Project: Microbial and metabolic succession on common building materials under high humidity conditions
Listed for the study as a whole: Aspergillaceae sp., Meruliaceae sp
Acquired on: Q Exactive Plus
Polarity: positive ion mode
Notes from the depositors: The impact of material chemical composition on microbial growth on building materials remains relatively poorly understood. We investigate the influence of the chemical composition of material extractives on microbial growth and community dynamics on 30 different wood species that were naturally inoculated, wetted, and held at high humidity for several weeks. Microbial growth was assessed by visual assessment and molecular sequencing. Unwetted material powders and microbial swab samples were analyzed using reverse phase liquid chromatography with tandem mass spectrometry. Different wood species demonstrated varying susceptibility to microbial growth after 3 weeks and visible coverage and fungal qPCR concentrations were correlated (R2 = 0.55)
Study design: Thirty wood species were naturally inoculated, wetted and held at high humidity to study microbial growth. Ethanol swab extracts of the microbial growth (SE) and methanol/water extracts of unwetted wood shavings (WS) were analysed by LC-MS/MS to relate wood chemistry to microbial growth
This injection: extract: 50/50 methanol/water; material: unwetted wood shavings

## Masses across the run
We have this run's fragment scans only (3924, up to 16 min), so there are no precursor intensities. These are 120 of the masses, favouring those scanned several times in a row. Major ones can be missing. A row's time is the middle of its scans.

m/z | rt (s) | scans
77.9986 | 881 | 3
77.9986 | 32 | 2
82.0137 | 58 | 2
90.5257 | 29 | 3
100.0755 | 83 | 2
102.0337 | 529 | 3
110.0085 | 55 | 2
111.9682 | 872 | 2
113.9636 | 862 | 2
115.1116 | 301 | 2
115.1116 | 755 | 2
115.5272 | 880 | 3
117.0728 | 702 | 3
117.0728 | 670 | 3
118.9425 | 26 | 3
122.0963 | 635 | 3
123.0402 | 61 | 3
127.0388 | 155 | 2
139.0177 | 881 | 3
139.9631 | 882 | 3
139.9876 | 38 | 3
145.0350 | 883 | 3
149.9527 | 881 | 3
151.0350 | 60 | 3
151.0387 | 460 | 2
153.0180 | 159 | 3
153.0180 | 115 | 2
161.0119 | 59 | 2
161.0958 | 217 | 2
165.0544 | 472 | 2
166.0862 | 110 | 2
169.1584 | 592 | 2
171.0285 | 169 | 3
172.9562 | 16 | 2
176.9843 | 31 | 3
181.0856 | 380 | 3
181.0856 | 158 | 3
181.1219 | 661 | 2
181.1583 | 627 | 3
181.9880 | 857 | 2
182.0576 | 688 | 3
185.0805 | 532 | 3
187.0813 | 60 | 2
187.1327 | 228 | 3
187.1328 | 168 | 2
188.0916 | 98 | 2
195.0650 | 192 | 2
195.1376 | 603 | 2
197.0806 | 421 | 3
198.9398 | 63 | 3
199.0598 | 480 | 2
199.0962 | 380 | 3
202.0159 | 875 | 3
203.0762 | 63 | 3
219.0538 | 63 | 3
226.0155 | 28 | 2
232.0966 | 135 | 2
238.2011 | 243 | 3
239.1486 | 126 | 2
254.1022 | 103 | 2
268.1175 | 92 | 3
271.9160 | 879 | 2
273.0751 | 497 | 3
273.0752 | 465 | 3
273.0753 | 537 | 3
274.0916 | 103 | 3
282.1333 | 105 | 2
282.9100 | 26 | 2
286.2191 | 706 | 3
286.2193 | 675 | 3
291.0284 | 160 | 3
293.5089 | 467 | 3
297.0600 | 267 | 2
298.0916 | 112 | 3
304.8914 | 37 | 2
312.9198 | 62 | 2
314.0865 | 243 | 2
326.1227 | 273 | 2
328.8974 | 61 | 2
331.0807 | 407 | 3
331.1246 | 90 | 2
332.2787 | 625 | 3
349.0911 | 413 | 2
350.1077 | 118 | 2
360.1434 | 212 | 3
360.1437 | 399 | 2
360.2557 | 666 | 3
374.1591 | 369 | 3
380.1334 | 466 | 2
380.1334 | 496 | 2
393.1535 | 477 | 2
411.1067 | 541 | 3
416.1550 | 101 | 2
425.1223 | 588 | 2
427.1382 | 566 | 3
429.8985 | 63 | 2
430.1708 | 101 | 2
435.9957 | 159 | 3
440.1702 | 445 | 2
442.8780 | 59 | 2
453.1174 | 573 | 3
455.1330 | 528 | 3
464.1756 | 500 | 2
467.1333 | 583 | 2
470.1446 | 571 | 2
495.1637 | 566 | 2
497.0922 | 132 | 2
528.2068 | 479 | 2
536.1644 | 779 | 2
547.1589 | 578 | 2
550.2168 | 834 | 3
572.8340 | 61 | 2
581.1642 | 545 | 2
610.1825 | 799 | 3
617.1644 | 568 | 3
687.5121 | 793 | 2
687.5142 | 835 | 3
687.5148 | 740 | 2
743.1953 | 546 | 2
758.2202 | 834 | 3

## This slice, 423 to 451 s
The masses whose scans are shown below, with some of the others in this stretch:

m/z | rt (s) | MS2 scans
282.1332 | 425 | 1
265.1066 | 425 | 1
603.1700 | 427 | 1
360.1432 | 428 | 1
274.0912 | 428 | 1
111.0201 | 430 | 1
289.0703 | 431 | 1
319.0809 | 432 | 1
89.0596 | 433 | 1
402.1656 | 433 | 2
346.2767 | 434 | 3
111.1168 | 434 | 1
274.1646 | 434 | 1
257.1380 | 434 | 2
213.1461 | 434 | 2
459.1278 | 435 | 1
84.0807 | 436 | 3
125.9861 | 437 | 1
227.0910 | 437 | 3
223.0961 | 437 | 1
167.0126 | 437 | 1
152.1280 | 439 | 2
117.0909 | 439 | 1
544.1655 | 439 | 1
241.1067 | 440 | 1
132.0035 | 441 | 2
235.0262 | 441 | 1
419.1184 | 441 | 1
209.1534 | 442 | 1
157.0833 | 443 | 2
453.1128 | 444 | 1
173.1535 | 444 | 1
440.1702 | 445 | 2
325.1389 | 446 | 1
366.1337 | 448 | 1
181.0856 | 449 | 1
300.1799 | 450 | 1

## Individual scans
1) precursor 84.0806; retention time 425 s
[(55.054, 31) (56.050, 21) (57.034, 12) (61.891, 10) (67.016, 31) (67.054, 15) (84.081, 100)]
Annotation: The ion is C5H10N+.
Peaks:
- 55.054: C4H7+
- 56.050: C3H6N+
- 67.054: C5H7+
- 84.081: precursor

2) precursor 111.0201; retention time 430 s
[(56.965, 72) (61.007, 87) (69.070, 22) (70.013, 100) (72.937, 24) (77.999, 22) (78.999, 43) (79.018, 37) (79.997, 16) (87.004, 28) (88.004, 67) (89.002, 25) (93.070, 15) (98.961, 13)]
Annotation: Unassigned.

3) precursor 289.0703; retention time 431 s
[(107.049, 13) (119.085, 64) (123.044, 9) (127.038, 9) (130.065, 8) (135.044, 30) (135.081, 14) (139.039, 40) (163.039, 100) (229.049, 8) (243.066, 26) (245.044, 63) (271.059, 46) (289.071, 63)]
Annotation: C15H13O6+; most likely C15H12O6 as [M+H]+. No structure assigned.
Peaks:
- 107.049: C7H7O+
- 123.044: C7H7O2+
- 127.038: C6H7O3+
- 135.044: C8H7O2+
- 139.039: C7H7O3+
- 163.039: C9H7O3+
- 229.049: C13H9O4+
- 243.066: C14H11O4+
- 245.044: C13H9O5+
- 271.059: C15H11O5+
- 289.071: precursor

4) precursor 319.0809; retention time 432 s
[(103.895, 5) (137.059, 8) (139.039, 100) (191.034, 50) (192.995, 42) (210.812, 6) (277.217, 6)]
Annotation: Tentative composition C16H15O7+.
Peaks:
- 137.059: C8H9O2+
- 139.039: C7H7O3+
- 191.034: C10H7O4+

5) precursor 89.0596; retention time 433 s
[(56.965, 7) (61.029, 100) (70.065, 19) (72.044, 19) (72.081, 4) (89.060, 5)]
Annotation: Neutral losses: C2H4 to 61.029. By mass alone: 61.029 C2H5O2+.

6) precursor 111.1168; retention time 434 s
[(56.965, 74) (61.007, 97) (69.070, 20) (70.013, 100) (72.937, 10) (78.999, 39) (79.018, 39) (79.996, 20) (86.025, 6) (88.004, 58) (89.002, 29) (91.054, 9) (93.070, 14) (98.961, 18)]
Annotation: The ion is C8H15+. A better scan would help confirm this. Some main peaks are unassigned, so the spectrum may be mixed.

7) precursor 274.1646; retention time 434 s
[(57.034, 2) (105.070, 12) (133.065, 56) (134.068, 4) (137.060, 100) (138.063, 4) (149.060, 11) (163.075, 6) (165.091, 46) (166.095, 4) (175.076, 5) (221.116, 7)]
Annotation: The ion is C13H24NO5+.
Peaks:
- 105.070: C8H9+
- 133.065: C9H9O+
- 137.060: C8H9O2+
- 149.060: C9H9O2+
- 163.075: C10H11O2+
- 165.091: C10H13O2+
- 175.076: C11H11O2+
- 221.116: C13H17O3+

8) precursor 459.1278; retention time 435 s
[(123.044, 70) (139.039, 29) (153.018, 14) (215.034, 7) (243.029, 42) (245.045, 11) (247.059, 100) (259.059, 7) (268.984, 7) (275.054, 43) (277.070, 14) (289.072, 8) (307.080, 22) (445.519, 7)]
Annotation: The ion is C23H23O10+.
Peaks:
- 123.044: C7H7O2+
- 139.039: C7H7O3+
- 153.018: C7H5O4+
- 215.034: C12H7O4+
- 243.029: C13H7O5+
- 247.059: C13H11O5+
- 259.059: C14H11O5+
- 275.054: C14H11O6+
- 277.070: C14H13O6+
- 307.080: C15H15O7+

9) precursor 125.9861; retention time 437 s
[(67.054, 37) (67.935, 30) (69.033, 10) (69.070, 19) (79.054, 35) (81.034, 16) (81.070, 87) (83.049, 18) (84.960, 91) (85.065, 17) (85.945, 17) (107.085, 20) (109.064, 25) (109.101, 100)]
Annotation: No annotation.

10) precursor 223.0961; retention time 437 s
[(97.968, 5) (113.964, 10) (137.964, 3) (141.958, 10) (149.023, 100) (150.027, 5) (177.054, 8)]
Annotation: [M+H]+ of C12H14O4; best candidate, uncertain: Diethyl phthalate, CCOC(=O)c1ccccc1C(=O)OCC. Likely class: Benzene and substituted derivatives.
Peaks:
- 149.023: C8H5O3+
- 177.054: C10H9O3+
Ranked candidates for C12H14O4 [M+H]+:
- Diethyl phthalate, CCOC(=O)c1ccccc1C(=O)OCC 63%
- none of these 37%

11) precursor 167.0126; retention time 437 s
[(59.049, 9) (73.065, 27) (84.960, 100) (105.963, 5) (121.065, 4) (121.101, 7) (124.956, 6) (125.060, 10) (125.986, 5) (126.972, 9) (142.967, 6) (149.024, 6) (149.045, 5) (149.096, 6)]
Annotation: By mass alone: 59.049 C3H7O+.

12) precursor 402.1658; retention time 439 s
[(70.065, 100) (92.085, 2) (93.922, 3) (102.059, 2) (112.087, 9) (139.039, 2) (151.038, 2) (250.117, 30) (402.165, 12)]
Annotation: Tentative composition C20H24N3O6+.
Peaks:
- 70.065: C4H8N+
- 112.087: C5H10N3+
- 250.117: C12H16N3O3+
- 402.165: precursor

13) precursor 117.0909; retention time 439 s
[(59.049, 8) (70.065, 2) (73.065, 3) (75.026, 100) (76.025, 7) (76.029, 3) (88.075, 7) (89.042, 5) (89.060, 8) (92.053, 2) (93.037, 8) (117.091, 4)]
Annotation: The ion is C6H13O2+. A better scan would help confirm this. Some main peaks are unassigned, so the spectrum may be mixed.

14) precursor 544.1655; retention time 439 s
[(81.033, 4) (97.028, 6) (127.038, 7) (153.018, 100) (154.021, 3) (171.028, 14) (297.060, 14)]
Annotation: [M+NH4]+ of C23H26O14; a weak lead is COc1cc(C(=O)OC2OC(COC(=O)c3cc(O)c(O)c(O)c3)C(O)C(O)C2O)cc(OC)c1OC or something close to it. Likely class: Tannins.
Peaks:
- 97.028: C5H5O2+
- 127.038: C6H7O3+
- 153.018: C7H5O4+
- 171.028: C7H7O5+
- 297.060: C13H13O8+

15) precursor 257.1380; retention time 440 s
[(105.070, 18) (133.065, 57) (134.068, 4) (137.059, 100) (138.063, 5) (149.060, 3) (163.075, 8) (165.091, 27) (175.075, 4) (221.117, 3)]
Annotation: [M+H]+ of C13H20O5; best candidate, uncertain: 2-[4-(3-Hydroxypropyl)-2-methoxyphenoxy]-1,3-propanediol, COc1cc(CCCO)ccc1OC(CO)CO. Likely class: Phenol ethers.
Peaks:
- 105.070: C8H9+
- 133.065: C9H9O+
- 137.059: C8H9O2+
- 163.075: C10H11O2+
- 165.091: C10H13O2+
Ranked candidates for C13H20O5 [M+H]+:
- 2-[4-(3-Hydroxypropyl)-2-methoxyphenoxy]-1,3-propanediol, COc1cc(CCCO)ccc1OC(CO)CO 65%
- none of these 35%

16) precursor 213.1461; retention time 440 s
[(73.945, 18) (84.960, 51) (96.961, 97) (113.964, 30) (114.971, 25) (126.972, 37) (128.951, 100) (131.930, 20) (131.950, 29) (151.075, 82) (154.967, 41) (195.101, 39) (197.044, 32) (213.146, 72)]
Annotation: Tentative composition C10H22NaO3+. This ion alone may not settle the call. Some main peaks are unassigned, so the spectrum may be mixed.

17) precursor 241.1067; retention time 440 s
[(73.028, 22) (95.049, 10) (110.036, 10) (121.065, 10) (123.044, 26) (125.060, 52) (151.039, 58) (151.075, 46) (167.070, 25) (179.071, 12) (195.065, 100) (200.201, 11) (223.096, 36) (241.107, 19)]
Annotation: C12H17O5+; most likely C12H16O5 as [M+H]+. No structure assigned.
Peaks:
- 73.028: C3H5O2+
- 95.049: C6H7O+
- 110.036: C6H6O2+•
- 121.065: C8H9O+
- 123.044: C7H7O2+
- 125.060: C7H9O2+
- 151.039: C8H7O3+
- 151.075: C9H11O2+
- 167.070: C9H11O3+
- 179.071: C10H11O3+
- 195.065: C10H11O4+
- 223.096: C12H15O4+
- 241.107: precursor

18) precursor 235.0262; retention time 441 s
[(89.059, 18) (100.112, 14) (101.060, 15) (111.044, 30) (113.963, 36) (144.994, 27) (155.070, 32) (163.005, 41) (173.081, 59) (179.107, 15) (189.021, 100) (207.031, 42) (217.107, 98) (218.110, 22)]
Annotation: Neutral losses: CO to 207.031, CH2O2 to 189.021, SO3 to 155.070. By mass alone: 155.070 C8H11O3+, 111.044 C6H7O2+, 101.060 C5H9O2+, 89.059 C4H9O2+. Commonly read as 89.059 (polyethylene glycol unit), though other structures fit.

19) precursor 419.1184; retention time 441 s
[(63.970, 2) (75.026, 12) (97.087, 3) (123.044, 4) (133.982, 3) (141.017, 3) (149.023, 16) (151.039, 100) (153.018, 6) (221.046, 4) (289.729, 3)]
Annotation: Tentative composition C17H23O12+.
Peaks:
- 149.023: C8H5O3+
- 151.039: C8H7O3+
- 153.018: C7H5O4+

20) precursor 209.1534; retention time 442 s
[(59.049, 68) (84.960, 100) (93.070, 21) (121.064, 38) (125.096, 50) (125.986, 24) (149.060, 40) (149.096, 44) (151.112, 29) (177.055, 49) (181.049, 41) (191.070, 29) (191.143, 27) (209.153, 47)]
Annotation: The ion is C13H21O2+.
Peaks:
- 59.049: C3H7O+
- 93.070: C7H9+
- 121.064: C8H9O+
- 125.096: C8H13O+
- 149.096: C10H13O+
- 151.112: C10H15O+
- 191.143: C13H19O+
- 209.153: precursor
Ranked candidates for C13H20O2 [M+H]+:
- CC(=O)C=CC12OC1(C)CCCC2(C)C 22%
- hydroxy-beta-ionone, CC(=O)C=CC1=C(C)CC(O)CC1(C)C 8%
- none of these 70%

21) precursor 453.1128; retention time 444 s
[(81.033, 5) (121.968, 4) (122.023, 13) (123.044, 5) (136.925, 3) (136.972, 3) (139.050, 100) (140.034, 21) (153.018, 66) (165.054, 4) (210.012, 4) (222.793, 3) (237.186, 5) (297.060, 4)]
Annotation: Tentative formulas, best first: C19H21N2O11+, score 0.78. The first would be C19H20N2O11 as [M+H]+. Under C19H21N2O11+: fragment formulas: 297.060 C13H13O8+, 153.018 C7H5O4+, 140.034 C6H6NO3+, 139.050 C6H7N2O2+, 123.044 C7H7O2+, 122.023 C6H4NO2+, 81.033 C5H5O+.

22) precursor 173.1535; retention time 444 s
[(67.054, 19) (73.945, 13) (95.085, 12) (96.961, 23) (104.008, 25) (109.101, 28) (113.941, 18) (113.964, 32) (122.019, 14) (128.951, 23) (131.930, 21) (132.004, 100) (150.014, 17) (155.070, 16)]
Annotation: C10H21O2+; most likely C10H20O2 as [M+H]+. No structure assigned. Some main peaks are unassigned, so the spectrum may be mixed.

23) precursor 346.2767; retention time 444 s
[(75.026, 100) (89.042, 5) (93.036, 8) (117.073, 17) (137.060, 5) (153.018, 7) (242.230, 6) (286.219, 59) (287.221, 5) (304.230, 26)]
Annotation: Tentative formulas, best first: C19H40NO2S+, score 0.64. The first would be C19H39NO2S as [M+H]+. Under C19H40NO2S+: peaks explained: 304.230 C16H34NO2S+, 286.219 C16H32NOS+, 117.073 C6H13S+, 93.036 C3H9OS+, 89.042 C4H9S+, 75.026 C3H7S+. Neutral losses: C3H6 to 304.230.

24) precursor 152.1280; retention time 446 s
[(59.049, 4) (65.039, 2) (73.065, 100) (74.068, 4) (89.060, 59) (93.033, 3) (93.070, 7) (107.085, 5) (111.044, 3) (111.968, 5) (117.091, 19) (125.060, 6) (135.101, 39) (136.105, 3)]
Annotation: [M+NH4]+ of C6H14O3; best candidate, uncertain: 2-(2-Ethoxyethoxy)ethanol, CCOCCOCCO. Likely class: Organooxygen compounds.
Peaks:
- 59.049: C3H7O+
- 73.065: C4H9O+
- 89.060: C4H9O2+
- 117.091: C6H13O2+
- 135.101: C6H15O3+
Ranked candidates for C6H14O3 [M+NH4]+:
- 2-(2-Ethoxyethoxy)ethanol, CCOCCOCCO 54%
- none of these 46%

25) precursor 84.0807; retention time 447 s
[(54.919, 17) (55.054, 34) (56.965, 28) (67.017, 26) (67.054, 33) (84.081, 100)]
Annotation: The ion is C5H10N+.

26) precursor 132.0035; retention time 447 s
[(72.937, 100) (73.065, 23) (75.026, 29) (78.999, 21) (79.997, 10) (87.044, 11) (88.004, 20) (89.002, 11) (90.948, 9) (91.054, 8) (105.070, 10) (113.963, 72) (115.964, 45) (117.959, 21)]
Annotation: Unknown.

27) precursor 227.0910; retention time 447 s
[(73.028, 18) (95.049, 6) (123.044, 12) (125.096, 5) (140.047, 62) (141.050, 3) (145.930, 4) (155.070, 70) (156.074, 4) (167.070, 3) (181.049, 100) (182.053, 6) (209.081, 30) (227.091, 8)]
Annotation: [M+H]+ of C11H14O5, probably COc1cc(C(=O)CCO)cc(OC)c1O. Likely class: Organooxygen compounds.
Peaks:
- 73.028: C3H5O2+
- 95.049: C6H7O+
- 123.044: C7H7O2+
- 125.096: C8H13O+
- 140.047: C7H8O3+•
- 155.070: C8H11O3+ (*c1cc(OC)c(O)c(OC)c1)
- 181.049: C9H9O4+
- 209.081: C11H13O4+
- 227.091: precursor
Ranked candidates for C11H14O5 [M+H]+:
- COc1cc(C(=O)CCO)cc(OC)c1O 73%
- none of these 27%

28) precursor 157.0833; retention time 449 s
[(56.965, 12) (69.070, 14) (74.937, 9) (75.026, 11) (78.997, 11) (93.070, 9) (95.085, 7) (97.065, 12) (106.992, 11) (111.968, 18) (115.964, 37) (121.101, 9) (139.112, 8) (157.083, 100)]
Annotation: Tentative composition C6H14NaO3+. A better scan would help confirm this.

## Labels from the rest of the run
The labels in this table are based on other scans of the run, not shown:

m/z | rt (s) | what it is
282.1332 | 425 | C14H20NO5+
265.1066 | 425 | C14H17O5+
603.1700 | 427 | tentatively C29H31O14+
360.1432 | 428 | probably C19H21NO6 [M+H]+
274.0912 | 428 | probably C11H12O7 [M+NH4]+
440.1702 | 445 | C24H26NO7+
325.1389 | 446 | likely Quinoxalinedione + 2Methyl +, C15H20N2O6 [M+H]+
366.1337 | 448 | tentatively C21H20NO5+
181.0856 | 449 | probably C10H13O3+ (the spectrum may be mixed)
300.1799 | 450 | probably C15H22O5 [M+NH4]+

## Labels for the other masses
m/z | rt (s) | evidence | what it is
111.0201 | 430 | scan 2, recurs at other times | not assigned (perhaps background, or a peak's tail)
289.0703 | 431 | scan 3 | probably C15H12O6 [M+H]+
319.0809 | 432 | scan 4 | tentatively C16H15O7+
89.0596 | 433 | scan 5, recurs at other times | not assigned (perhaps background, or a peak's tail)
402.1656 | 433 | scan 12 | tentatively C20H24N3O6+
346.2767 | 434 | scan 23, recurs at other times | not assigned (perhaps background, or a peak's tail)
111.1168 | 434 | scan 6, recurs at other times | probably C8H15+ (the spectrum may be mixed) (perhaps background, or a peak's tail)
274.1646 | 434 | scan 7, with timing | probably [M+NH4]+ of the molecule that gives 257.1380 (C13H20O5)
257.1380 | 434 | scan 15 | tentatively 2-[4-(3-Hydroxypropyl)-2-methoxyphenoxy]-1,3-propanediol, C13H20O5 [M+H]+
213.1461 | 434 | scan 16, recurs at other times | tentatively C10H22NaO3+ (the spectrum may be mixed) (perhaps background, or a peak's tail)
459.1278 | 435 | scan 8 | C23H23O10+
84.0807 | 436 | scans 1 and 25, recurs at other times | C5H10N+ (perhaps background, or a peak's tail)
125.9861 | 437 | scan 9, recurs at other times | not assigned (perhaps background, or a peak's tail)
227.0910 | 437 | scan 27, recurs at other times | likely COc1cc(C(=O)CCO)cc(OC)c1O, C11H14O5 [M+H]+ (perhaps background, or a peak's tail)
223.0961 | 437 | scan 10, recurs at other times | tentatively Diethyl phthalate, C12H14O4 [M+H]+, usually a lab contaminant (perhaps background, or a peak's tail)
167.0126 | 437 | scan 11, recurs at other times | not assigned (perhaps background, or a peak's tail)
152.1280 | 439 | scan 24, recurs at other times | tentatively 2-(2-Ethoxyethoxy)ethanol, C6H14O3 [M+NH4]+, usually a lab contaminant (perhaps background, or a peak's tail)
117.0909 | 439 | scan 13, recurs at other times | probably C6H13O2+ (the spectrum may be mixed) (perhaps background, or a peak's tail)
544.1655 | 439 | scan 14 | tentatively COc1cc(C(=O)OC2OC(COC(=O)c3cc(O)c(O)c(O)c3)C(O)C(O)C2O)cc(OC)c1OC or an isomer, C23H26O14 [M+NH4]+
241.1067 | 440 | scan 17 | probably C12H16O5 [M+H]+
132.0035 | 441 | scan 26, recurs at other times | not assigned (perhaps background, or a peak's tail)
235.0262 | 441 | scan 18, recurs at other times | not assigned (perhaps background, or a peak's tail)
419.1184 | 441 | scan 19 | tentatively C17H23O12+
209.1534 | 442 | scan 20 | C13H21O2+
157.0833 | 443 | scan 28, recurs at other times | tentatively C6H14NaO3+ (perhaps background, or a peak's tail)
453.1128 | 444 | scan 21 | not assigned
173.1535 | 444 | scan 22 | probably C10H20O2 [M+H]+ (the spectrum may be mixed)

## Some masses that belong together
- At 434 s, 2 masses probably come from one molecule, tentatively 2-[4-(3-Hydroxypropyl)-2-methoxyphenoxy]-1,3-propanediol (C13H20O5): 257.1380 [M+H]+ and 274.1646 [M+NH4]+.